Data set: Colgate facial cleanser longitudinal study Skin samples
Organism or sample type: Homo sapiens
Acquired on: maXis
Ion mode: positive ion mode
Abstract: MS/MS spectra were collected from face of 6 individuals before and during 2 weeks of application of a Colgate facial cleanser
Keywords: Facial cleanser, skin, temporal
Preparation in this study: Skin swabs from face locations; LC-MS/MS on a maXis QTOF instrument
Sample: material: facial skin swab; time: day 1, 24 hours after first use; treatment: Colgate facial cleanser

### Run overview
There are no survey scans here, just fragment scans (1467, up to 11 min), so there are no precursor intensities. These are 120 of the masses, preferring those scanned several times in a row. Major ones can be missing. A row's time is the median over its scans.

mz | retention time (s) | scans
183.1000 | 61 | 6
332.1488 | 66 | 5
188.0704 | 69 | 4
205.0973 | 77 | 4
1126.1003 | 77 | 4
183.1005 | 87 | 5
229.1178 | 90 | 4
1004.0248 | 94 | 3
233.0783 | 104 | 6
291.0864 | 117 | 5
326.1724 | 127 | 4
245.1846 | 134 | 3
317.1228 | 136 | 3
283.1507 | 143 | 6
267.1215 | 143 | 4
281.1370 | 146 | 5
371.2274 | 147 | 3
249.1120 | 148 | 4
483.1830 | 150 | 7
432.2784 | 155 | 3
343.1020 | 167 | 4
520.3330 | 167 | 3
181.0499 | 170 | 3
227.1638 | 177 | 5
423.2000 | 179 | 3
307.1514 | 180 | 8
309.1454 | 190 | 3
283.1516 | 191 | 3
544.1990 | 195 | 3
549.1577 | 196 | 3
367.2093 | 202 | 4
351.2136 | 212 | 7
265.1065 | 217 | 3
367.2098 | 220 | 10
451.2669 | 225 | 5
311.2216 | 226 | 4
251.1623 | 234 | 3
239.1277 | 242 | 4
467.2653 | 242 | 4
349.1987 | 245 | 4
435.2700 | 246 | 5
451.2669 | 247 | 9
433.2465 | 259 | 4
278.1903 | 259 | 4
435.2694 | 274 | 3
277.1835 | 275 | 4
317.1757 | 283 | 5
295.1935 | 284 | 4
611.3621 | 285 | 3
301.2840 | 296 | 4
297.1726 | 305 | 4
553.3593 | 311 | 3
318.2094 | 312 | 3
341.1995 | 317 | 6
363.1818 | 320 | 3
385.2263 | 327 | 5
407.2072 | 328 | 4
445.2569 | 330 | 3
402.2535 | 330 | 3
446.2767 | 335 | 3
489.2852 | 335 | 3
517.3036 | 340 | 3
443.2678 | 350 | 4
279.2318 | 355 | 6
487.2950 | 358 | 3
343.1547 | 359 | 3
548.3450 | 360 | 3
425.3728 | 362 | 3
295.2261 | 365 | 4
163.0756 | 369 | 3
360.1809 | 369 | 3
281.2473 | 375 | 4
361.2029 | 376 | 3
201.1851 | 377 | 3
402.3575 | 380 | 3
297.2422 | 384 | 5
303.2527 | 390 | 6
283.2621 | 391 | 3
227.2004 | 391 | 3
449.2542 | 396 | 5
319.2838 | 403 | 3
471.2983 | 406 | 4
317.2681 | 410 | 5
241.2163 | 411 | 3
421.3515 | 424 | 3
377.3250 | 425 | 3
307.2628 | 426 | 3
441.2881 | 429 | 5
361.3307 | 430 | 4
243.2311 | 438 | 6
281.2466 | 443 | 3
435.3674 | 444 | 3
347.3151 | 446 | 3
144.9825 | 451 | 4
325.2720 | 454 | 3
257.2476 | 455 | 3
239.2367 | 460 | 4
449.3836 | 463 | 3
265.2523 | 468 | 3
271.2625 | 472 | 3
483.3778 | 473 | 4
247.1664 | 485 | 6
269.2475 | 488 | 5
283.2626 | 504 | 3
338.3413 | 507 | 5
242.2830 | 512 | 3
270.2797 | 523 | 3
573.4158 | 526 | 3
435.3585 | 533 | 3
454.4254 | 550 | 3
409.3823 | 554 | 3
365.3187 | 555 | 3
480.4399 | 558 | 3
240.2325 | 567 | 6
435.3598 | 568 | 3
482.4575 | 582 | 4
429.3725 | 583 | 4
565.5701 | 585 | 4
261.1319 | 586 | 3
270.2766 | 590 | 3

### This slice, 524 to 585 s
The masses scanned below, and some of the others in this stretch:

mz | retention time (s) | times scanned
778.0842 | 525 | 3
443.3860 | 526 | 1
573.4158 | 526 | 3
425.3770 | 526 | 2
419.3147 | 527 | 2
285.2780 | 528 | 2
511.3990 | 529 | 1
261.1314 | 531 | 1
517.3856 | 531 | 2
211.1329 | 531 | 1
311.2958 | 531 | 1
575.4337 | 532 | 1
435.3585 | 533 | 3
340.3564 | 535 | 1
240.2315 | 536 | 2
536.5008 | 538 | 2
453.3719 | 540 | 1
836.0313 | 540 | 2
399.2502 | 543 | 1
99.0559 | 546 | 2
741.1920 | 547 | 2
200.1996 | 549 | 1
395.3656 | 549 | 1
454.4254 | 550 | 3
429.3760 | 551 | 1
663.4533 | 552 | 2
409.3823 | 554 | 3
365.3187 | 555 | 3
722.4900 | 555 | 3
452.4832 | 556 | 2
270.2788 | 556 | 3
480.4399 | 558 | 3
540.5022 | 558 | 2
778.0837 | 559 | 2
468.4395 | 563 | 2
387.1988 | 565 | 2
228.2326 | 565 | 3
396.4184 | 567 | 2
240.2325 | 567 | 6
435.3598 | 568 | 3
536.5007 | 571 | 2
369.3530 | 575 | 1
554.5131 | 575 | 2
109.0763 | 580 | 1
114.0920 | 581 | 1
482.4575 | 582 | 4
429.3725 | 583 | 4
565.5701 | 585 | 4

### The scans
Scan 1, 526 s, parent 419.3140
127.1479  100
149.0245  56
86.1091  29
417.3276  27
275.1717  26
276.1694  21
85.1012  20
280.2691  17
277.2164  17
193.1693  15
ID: C26H43O4+; most likely C26H42O4 as [M+H]+. No structure assigned.

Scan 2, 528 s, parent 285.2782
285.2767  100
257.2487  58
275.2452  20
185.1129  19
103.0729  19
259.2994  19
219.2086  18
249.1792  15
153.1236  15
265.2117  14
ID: Tentatively ethyl hexadecanoate, CCCCCCCCCCCCCCCC(=O)OCC or a related isomer (C18H36O2, [M+H]+).

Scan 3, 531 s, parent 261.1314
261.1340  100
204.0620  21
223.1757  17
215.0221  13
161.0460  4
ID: Best ion formula, uncertain: C12H21O6+. A better scan would help confirm this.

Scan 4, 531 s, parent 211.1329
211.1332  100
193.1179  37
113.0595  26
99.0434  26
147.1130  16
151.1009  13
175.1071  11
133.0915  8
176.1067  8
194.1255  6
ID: Ion formula C12H19O3+; adduct and structure open. A better scan would help confirm this.

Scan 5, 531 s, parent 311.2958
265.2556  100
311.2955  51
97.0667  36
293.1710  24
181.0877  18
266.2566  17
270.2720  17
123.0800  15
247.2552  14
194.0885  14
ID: Ion formula C20H39O2+; adduct and structure open. A better scan would help confirm this. Much of the strong signal is not assigned to this ion.

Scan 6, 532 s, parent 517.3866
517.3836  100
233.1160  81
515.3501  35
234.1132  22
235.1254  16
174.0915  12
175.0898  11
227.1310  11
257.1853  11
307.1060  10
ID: Ion formula C30H54NaO5+; adduct and structure open. A better scan would help confirm this.

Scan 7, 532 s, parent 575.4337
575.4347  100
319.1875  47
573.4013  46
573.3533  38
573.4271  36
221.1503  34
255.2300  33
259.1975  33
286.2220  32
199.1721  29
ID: Best ion formula, uncertain: C35H59O6+. A better scan would help confirm this. Much of the strong signal is not assigned to this ion.

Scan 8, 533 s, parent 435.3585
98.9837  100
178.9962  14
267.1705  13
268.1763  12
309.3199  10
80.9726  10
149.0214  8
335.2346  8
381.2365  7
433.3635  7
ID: Tentatively Tris(2-ethylhexyl)phosphate, CCCCC(CC)COP(=O)(OCC(CC)CCCC)OCC(CC)CCCC or a related isomer (C24H51O4P, [M+H]+).
Peaks: m/z 80.9726 H2O3P+; m/z 98.9837 H4O4P+; m/z 267.1705 C12H28O4P+; m/z 335.2346 C17H36O4P+
Candidates for C24H51O4P [M+H]+, with the chance of each: 43% Tris(2-ethylhexyl)phosphate, CCCCC(CC)COP(=O)(OCC(CC)CCCC)OCC(CC)CCCC; 57% something else

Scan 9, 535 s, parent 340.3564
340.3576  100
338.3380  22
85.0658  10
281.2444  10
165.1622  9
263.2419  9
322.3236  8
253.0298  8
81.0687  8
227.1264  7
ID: Best ion formula, uncertain: C22H46NO+.

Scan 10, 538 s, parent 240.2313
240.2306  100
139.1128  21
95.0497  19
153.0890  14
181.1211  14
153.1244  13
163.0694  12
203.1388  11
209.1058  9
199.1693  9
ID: Best ion formula, uncertain: C15H30NO+. A better scan would help confirm this.

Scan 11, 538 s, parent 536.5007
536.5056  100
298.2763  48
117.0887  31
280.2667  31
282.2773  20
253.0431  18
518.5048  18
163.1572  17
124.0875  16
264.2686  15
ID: [M+H]+ of Cer 18:1;O2/16:1, C34H65NO3 (rule-based lipid annotation).
Peaks: m/z 264.2686 C18H34N+; m/z 282.2773 C18H36NO+; m/z 536.5056 C34H66NO3+ precursor

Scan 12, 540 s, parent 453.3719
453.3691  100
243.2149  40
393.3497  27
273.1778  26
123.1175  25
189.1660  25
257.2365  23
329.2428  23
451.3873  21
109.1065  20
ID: Best ion formula, uncertain: C31H49O2+. Much of the strong signal is not assigned to this ion.

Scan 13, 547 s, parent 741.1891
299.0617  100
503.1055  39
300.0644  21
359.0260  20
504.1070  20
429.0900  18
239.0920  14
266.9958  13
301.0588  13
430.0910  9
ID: Likely siloxane background ion.

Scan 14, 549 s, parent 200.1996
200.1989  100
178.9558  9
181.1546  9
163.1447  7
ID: Best ion formula, uncertain: C12H26NO+. A better scan would help confirm this.

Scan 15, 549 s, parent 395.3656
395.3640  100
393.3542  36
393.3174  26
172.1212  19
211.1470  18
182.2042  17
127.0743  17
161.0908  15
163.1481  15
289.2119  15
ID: Best ion formula, uncertain: C29H47+. A better scan would help confirm this.

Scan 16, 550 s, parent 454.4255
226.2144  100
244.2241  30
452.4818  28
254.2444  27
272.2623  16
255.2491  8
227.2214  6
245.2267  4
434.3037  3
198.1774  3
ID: Best ion formula, uncertain: C28H56NO3+. A better scan would help confirm this. Much of the strong signal is not assigned to this ion.

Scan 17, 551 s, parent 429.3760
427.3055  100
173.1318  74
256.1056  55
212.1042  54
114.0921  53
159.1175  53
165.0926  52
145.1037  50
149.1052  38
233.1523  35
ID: Fragments with one fitting formula: 159.1175 C12H15+, 114.0921 C6H12NO+.

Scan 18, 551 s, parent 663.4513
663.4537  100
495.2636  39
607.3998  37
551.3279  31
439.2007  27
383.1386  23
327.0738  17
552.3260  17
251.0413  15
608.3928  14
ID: Tentatively Tris(2,4-di-tert-butylphenyl)phosphate, CC(C)(C)c1ccc(OP(=O)(Oc2ccc(C(C)(C)C)cc2C(C)(C)C)Oc2ccc(C(C)(C)C)cc2C(C)(C)C)c(C(C)(C)C)c1 (C42H63O4P, [M+H]+).

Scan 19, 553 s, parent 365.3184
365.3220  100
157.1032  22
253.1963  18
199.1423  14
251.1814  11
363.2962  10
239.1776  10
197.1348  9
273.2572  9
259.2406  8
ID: Best ion formula, uncertain: C27H41+. A better scan would help confirm this.

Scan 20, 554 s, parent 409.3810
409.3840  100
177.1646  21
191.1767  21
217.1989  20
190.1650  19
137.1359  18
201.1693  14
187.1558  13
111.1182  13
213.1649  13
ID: Best ion formula, uncertain: C30H49+. A better scan would help confirm this.

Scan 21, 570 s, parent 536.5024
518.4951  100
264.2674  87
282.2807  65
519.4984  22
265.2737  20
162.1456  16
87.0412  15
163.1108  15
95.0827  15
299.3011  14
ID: ceramide; Cer 18:1;O2/16:1; C34H65NO3; [M+H]+.
Peaks: m/z 163.1108 C11H15O+; m/z 264.2674 C18H34N+; m/z 282.2807 C18H36NO+; m/z 518.4951 C34H64NO2+ (loss of H2O)

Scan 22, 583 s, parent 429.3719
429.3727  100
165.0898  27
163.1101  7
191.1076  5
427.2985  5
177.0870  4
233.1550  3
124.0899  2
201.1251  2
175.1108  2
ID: Ion formula C29H49O2+; adduct and structure open.
Peaks: m/z 163.1101 C11H15O+; m/z 165.0898 C10H13O2+; m/z 175.1108 C12H15O+; m/z 191.1076 C12H15O2+; m/z 233.1550 C15H21O2+; m/z 429.3727 C29H49O2+ precursor

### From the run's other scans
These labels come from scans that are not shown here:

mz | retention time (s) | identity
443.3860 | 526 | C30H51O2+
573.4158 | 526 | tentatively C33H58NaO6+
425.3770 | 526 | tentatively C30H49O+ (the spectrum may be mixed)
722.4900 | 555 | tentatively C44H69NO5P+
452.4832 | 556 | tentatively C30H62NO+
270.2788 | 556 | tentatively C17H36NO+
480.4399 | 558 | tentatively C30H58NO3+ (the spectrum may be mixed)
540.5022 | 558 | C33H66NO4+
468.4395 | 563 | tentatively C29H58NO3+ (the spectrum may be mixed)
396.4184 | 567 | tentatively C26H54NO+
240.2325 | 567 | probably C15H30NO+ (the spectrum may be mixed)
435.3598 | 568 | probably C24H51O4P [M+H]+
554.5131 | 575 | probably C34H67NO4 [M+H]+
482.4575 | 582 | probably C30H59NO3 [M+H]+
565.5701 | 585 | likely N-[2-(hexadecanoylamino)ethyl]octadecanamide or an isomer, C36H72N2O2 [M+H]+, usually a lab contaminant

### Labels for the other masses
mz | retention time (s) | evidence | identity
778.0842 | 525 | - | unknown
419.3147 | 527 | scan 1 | probably C26H42O4 [M+H]+
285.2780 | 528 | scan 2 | tentatively ethyl hexadecanoate or an isomer, C18H36O2 [M+H]+
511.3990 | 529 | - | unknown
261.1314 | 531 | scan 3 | tentatively C12H21O6+
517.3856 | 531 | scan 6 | probably C30H54NaO5+
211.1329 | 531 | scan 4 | probably C12H19O3+
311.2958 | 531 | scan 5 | probably C20H39O2+ (the spectrum may be mixed)
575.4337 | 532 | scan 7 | tentatively C35H59O6+ (the spectrum may be mixed)
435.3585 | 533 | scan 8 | tentatively Tris(2-ethylhexyl)phosphate or an isomer, C24H51O4P [M+H]+, usually a lab contaminant
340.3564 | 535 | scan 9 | tentatively C22H46NO+
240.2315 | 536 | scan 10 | tentatively C15H30NO+
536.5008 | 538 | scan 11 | Cer 18:1;O2/16:1, C34H65NO3 [M+H]+
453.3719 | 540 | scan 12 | tentatively C31H49O2+ (the spectrum may be mixed)
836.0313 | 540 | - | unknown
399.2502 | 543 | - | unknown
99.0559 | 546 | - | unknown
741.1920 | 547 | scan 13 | probably a siloxane background ion
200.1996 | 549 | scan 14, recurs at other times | tentatively C12H26NO+ (perhaps background, or a peak's tail)
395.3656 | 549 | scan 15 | tentatively C29H47+
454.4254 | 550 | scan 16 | tentatively C28H56NO3+ (the spectrum may be mixed)
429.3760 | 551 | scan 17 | unknown
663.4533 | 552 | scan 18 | tentatively Tris(2,4-di-tert-butylphenyl)phosphate, C42H63O4P [M+H]+, usually a lab contaminant
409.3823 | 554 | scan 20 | tentatively C30H49+
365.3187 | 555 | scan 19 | tentatively C27H41+
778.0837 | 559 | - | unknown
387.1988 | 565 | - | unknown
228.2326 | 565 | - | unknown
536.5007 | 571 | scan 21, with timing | Cer 18:1;O2/16:1, C34H65NO3 [M+H]+, though it may just be [M+H-H2O]+ of the molecule that gives 554.5131 (C34H67NO4)
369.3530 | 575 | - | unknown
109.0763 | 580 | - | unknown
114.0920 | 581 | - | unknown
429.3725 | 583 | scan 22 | C29H49O2+